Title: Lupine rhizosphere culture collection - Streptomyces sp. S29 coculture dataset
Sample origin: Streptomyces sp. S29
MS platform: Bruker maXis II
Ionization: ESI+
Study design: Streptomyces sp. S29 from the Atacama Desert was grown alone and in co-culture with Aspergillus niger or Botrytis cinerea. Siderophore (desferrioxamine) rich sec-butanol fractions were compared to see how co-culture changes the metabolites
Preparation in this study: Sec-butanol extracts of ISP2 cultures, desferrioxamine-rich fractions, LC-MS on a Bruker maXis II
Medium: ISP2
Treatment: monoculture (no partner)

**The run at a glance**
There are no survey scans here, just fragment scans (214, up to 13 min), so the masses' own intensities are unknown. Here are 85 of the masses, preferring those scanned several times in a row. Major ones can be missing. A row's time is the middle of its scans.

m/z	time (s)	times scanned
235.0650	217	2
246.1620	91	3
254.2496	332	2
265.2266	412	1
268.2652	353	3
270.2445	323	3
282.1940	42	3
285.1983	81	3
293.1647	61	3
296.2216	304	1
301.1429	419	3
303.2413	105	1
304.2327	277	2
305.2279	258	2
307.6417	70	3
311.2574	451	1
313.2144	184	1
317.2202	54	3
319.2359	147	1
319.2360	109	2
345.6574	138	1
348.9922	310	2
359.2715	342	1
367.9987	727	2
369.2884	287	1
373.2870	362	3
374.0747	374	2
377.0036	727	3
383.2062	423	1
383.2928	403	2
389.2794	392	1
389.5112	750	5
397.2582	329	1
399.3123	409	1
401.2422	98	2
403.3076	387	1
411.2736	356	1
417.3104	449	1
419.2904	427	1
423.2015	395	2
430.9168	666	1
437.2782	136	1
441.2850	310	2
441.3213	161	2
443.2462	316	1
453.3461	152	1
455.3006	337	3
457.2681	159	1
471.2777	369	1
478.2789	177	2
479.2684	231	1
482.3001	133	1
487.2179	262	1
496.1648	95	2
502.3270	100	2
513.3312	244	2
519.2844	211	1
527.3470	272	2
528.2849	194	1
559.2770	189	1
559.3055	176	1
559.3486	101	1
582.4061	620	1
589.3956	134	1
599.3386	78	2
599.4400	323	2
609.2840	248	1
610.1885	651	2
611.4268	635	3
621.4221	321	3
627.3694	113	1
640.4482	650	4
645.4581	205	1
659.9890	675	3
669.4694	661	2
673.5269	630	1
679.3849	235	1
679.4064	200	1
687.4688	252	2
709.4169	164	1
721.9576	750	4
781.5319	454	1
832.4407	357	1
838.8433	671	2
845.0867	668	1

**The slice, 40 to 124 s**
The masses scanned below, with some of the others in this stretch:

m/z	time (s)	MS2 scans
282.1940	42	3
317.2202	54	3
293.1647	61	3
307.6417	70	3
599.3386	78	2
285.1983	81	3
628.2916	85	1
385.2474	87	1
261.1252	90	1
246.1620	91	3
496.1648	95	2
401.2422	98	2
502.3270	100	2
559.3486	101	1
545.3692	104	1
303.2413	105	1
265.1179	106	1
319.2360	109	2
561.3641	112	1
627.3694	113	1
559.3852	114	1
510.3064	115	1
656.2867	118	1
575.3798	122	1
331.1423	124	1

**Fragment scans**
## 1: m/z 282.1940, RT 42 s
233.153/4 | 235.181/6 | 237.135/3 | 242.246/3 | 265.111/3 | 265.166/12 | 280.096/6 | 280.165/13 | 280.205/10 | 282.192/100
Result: Neutral losses: NH3 to 265.166, C2H7N to 237.135. Formula: undetermined. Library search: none.

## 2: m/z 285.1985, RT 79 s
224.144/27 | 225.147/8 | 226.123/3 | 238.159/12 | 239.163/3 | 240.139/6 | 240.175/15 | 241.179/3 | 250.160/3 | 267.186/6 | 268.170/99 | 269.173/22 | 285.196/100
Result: Best ion formula, uncertain: C18H25N2O+.
Assigned peaks: 224.144 C16H18N+ (loss of C2H7NO); 238.159 C17H20N+ (loss of CH5NO); 240.139 C16H18NO+ (loss of C2H7N); 240.175 C17H22N+ (loss of CH3NO); 267.186 C18H23N2+ (loss of H2O); 268.170 C18H22NO+ (loss of NH3); 285.196 C18H25N2O+ precursor

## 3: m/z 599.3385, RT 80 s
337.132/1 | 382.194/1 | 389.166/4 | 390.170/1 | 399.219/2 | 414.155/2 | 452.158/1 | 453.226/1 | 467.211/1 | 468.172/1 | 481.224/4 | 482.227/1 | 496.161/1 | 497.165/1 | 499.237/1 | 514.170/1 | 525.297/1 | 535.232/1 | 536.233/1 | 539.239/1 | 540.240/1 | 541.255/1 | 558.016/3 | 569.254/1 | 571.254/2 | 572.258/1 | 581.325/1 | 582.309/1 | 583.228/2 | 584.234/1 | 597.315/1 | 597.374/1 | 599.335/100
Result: Neutral losses: NH3 to 582.309, H2O to 581.325. Formula: undetermined. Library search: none.

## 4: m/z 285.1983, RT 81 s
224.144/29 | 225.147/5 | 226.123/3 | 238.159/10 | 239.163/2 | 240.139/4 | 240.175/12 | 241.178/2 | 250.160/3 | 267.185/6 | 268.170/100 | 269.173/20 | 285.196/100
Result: Best ion formula, uncertain: C18H25N2O+.
Assigned peaks: 224.144 C16H18N+ (loss of C2H7NO); 238.159 C17H20N+ (loss of CH5NO); 240.139 C16H18NO+ (loss of C2H7N); 240.175 C17H22N+ (loss of CH3NO); 267.185 C18H23N2+ (loss of H2O); 268.170 C18H22NO+ (loss of NH3); 285.196 C18H25N2O+ precursor

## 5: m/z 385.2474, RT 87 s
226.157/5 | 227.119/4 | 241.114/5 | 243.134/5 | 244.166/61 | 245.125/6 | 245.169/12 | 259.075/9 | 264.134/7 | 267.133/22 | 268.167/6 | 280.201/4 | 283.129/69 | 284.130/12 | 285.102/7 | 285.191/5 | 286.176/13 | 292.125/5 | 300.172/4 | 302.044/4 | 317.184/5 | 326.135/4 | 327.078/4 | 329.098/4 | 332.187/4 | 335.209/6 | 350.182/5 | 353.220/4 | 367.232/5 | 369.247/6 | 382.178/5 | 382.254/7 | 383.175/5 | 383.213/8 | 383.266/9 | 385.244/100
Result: Best ion formula, uncertain: C18H33N4O5+.
Assigned peaks: 243.134 C11H19N2O4+; 244.166 C11H22N3O3+; 245.125 C9H17N4O4+; 267.133 C13H19N2O4+; 268.167 C13H22N3O3+; 280.201 C15H26N3O2+; 283.129 C13H19N2O5+; 285.191 C13H25N4O3+; 286.176 C13H24N3O4+ (loss of C5H9NO); 335.209 C17H27N4O3+; 353.220 C17H29N4O4+ (loss of CH4O); 367.232 C18H31N4O4+ (loss of H2O); 385.244 C18H33N4O5+ precursor

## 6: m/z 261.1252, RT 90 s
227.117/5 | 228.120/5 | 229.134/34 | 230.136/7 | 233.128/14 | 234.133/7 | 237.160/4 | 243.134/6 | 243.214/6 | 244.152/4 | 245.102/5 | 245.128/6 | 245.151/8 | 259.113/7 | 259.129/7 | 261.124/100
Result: Best ion formula, uncertain: C14H17N2O3+.

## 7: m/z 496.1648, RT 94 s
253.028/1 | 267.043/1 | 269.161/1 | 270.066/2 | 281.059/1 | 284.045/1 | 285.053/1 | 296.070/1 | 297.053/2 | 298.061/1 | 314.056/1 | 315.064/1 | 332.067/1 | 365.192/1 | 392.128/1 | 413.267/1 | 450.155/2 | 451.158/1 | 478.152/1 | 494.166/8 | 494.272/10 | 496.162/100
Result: Neutral losses: H2O to 478.152, CH2O2 to 450.155. Formula: undetermined. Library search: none.

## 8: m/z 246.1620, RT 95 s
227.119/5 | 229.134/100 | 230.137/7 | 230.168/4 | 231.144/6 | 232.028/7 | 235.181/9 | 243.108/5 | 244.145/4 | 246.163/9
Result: Neutral losses: NH3 to 229.134. Tentative formulas, best first: C14H20N3O+, score 0.71. Top candidate: [M+H]+ of C14H19N3O. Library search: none.

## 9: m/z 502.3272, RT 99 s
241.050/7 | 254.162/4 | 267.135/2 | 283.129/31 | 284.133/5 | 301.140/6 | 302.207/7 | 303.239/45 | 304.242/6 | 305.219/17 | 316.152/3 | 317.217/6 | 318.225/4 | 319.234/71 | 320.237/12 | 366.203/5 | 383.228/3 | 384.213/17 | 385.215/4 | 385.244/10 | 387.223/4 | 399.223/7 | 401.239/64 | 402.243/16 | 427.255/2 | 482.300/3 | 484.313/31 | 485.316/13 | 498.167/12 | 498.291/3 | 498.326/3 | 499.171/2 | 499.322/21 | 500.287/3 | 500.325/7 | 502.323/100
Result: Likely NCCCCCN(O)C(=O)CCC(=O)NCCCCCN(O)C(=O)CCC(=O)NCCCCC=O (C23H43N5O7, [M+H]+). Class: Fatty Acyls.
Assigned peaks: 254.162 C11H20N5O2+; 283.129 C13H19N2O5+; 301.140 C13H21N2O6+; 302.207 C14H28N3O4+ from *NCCCCCN(O)C(=O)CCC(=O)NCCCCC=O; 303.239 C14H31N4O3+; 305.219 C13H29N4O4+; 317.217 C14H29N4O4+ from *N(O)CCCCCNC(=O)CCC(=O)N(O)CCCCCN; 319.234 C14H31N4O4+ from *N(O)CCCCCNC(=O)CCC(=O)N(O)CCCCCN; 383.228 C18H31N4O5+; 384.213 C18H30N3O6+ from *C(=O)CCC(=O)NCCCCCN(O)C(=O)CCC(=O)NCCCCC=O; 385.244 C18H33N4O5+; 387.223 C17H31N4O6+; 399.223 C18H31N4O6+; 401.239 C18H33N4O6+ from *C(=O)CCC(=O)N(O)CCCCCNC(=O)CCC(=O)N(O)CCCCCN; 484.313 C23H42N5O6+ (loss of H2O); 502.323 C23H44N5O7+ precursor
Candidates for C23H43N5O7 [M+H]+, with the chance of each: NCCCCCN(O)C(=O)CCC(=O)NCCCCCN(O)C(=O)CCC(=O)NCCCCC=O, p=0.71; something else, p=0.29

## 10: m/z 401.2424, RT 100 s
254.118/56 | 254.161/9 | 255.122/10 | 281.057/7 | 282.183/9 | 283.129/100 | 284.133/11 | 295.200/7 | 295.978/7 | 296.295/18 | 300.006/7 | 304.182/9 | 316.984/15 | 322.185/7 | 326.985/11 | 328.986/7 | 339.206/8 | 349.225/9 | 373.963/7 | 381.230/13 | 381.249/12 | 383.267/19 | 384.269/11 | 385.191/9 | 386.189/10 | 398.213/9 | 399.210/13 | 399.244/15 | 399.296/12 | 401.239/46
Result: Best ion formula, uncertain: C18H33N4O6+. Possibly formed in the source.

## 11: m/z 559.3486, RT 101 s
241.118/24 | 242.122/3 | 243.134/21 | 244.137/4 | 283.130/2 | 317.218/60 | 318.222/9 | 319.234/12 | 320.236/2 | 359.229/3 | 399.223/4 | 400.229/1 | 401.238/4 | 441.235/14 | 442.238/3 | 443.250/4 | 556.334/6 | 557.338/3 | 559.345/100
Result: C25H46N6O8, [M+H]+, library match (level 2). SMILES CC(=O)N(O)CCCCCNC(=O)CCC(=O)N(O)CCCCCNC(=O)CCC(=O)NCCCCNC=O.
Assigned peaks: 317.218 C14H29N4O4+ from *N(O)CCCCCNC(=O)CCC(=O)NCCCCNC=O; 319.234 C14H31N4O4+; 359.229 C16H31N4O5+; 399.223 C18H31N4O6+; 401.238 C18H33N4O6+; 441.235 C20H33N4O7+; 443.250 C20H35N4O7+

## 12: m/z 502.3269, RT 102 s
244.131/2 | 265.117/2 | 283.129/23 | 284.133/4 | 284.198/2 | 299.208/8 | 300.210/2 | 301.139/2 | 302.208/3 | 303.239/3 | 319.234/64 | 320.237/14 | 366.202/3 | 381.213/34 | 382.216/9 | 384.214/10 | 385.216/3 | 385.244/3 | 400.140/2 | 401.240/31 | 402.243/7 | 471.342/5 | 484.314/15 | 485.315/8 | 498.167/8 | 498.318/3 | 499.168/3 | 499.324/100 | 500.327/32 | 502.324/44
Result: Best ion formula, uncertain: C23H44N5O7+.
Assigned peaks: 283.129 C13H19N2O5+; 299.208 C14H27N4O3+; 319.234 C14H31N4O4+; 381.213 C20H31NO6+•; 384.214 C18H30N3O6+; 401.240 C18H33N4O6+; 484.314 C23H42N5O6+ (loss of H2O); 502.324 C23H44N5O7+ precursor

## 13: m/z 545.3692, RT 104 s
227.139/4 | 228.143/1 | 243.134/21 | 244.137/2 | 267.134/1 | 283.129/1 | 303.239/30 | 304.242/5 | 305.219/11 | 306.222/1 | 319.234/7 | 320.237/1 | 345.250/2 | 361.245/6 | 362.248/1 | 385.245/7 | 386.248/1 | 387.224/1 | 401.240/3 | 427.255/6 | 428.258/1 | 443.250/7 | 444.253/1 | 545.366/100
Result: Likely formula C25H48N6O7 ([M+H]+, ion C25H49N6O7+). Class: Fatty Acyls.
Assigned peaks: 227.139 C11H19N2O3+; 303.239 C14H31N4O3+; 305.219 C13H29N4O4+; 319.234 C14H31N4O4+; 345.250 C16H33N4O4+; 361.245 C16H33N4O5+; 385.245 C18H33N4O5+; 401.240 C18H33N4O6+; 427.255 C20H35N4O6+; 443.250 C20H35N4O7+; 545.366 C25H49N6O7+ precursor
Candidates for C25H48N6O7 [M+H]+, with the chance of each: CC(=O)N(O)CCCCCNC(=O)CCC(=O)N(O)CCCCCNC(=O)CCC(=O)NCCCCCN, p=0.15; CC(=O)NCCCCCNC(=O)CCC(=O)N(O)CCCCCNC(=O)CCC(=O)N(O)CCCCCN, p=0.08; CC(=O)N(O)CCCCCNC(=O)CCC(=O)NCCCCCNC(=O)CCC(=O)N(O)CCCCCN, p=0.05; something else, p=0.72

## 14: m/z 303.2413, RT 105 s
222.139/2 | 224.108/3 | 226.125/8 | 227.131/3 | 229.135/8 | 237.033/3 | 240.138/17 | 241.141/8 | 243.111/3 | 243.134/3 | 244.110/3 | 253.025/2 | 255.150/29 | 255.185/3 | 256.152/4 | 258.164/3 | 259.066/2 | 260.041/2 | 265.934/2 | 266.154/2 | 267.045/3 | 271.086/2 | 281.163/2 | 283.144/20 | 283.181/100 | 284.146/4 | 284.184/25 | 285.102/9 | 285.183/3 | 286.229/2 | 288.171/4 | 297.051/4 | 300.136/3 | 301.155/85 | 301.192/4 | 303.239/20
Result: Best ion formula, uncertain: C14H31N4O3+. Possibly formed in the source. Some main peaks are unassigned, so the spectrum may be mixed.

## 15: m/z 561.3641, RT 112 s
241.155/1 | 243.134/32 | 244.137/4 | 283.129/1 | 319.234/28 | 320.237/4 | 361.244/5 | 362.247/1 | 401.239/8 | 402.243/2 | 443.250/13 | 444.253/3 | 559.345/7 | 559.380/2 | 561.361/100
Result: deferoxamine, C25H48N6O8, [M+H]+, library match (level 2). SMILES CC(=O)N(O)CCCCCNC(=O)CCC(=O)N(O)CCCCCNC(=O)CCC(=O)N(O)CCCCCN.
Assigned peaks: 319.234 C14H31N4O4+ from *N(O)CCCCCNC(=O)CCC(=O)N(O)CCCCCN; 361.244 C16H33N4O5+; 401.239 C18H33N4O6+; 443.250 C20H35N4O7+; 561.361 C25H49N6O8+ precursor

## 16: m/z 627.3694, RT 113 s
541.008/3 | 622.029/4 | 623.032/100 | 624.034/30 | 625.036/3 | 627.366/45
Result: Best ion formula, uncertain: C27H52N6NaO9+. Another ion of the same compound would help confirm this. Some main peaks are unassigned, so the spectrum may be mixed.

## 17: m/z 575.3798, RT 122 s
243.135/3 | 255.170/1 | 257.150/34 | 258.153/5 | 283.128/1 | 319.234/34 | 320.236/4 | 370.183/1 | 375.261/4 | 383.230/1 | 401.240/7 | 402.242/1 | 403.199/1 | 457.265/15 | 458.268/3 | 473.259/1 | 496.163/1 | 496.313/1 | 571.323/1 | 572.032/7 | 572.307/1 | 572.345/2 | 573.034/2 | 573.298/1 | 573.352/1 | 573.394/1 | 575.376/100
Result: [M+H]+ of C26H50N6O8; a weak lead is CCC(=O)N(O)CCCCCNC(=O)CCC(=O)N(O)CCCCCNC(=O)CCC(=O)N(O)CCCCCN or something close to it. Class: Fatty Acyls.
Assigned peaks: 319.234 C14H31N4O4+; 375.261 C17H35N4O5+; 401.240 C18H33N4O6+; 457.265 C21H37N4O7+; 575.376 C26H51N6O8+ precursor
Candidates for C26H50N6O8 [M+H]+, with the chance of each: CCC(=O)N(O)CCCCCNC(=O)CCC(=O)N(O)CCCCCNC(=O)CCC(=O)N(O)CCCCCN, p=0.21; something else, p=0.79

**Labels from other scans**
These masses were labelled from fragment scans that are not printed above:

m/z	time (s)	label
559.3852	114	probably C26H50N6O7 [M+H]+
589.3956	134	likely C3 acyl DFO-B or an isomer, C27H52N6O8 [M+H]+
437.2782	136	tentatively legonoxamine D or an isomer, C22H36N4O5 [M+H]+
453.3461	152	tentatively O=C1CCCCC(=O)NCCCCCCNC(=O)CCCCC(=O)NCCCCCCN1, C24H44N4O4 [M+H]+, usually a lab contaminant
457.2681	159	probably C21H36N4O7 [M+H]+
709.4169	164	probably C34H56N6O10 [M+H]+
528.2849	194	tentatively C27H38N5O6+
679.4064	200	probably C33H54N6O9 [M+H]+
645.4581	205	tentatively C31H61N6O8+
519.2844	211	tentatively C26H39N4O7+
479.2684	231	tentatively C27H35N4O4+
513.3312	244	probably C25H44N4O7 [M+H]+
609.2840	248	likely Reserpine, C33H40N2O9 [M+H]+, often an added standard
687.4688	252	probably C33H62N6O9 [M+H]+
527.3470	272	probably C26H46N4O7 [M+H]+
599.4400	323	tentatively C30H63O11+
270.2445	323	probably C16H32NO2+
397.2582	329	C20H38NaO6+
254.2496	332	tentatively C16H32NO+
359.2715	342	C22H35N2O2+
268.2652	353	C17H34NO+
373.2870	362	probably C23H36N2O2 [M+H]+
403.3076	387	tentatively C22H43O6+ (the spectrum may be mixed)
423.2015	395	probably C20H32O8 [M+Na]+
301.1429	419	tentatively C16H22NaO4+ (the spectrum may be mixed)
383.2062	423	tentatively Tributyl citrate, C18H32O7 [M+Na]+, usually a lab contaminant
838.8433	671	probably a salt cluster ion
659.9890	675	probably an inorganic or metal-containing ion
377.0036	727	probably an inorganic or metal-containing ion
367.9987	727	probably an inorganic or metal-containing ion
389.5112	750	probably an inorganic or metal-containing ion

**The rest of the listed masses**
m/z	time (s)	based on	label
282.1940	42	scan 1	unassigned
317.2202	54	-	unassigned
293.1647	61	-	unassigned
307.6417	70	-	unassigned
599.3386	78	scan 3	unassigned
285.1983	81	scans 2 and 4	tentatively C18H25N2O+
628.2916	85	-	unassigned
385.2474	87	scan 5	tentatively C18H33N4O5+
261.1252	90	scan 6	tentatively C14H17N2O3+
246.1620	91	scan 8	unassigned
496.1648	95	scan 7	unassigned
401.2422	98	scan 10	tentatively C18H33N4O6+
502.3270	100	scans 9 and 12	likely NCCCCCN(O)C(=O)CCC(=O)NCCCCCN(O)C(=O)CCC(=O)NCCCCC=O, C23H43N5O7 [M+H]+
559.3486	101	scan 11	putatively CC(=O)N(O)CCCCCNC(=O)CCC(=O)N(O)CCCCCNC(=O)CCC(=O)NCCCCNC=O, C25H46N6O8 [M+H]+
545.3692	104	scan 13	probably C25H48N6O7 [M+H]+
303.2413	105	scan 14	tentatively C14H31N4O3+ (the spectrum may be mixed)
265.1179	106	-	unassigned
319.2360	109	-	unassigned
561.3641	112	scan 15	putatively deferoxamine, C25H48N6O8 [M+H]+
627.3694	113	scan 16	tentatively C27H52N6NaO9+ (the spectrum may be mixed)
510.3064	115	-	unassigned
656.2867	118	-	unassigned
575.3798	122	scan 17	tentatively CCC(=O)N(O)CCCCCNC(=O)CCC(=O)N(O)CCCCCNC(=O)CCC(=O)N(O)CCCCCN or an isomer, C26H50N6O8 [M+H]+
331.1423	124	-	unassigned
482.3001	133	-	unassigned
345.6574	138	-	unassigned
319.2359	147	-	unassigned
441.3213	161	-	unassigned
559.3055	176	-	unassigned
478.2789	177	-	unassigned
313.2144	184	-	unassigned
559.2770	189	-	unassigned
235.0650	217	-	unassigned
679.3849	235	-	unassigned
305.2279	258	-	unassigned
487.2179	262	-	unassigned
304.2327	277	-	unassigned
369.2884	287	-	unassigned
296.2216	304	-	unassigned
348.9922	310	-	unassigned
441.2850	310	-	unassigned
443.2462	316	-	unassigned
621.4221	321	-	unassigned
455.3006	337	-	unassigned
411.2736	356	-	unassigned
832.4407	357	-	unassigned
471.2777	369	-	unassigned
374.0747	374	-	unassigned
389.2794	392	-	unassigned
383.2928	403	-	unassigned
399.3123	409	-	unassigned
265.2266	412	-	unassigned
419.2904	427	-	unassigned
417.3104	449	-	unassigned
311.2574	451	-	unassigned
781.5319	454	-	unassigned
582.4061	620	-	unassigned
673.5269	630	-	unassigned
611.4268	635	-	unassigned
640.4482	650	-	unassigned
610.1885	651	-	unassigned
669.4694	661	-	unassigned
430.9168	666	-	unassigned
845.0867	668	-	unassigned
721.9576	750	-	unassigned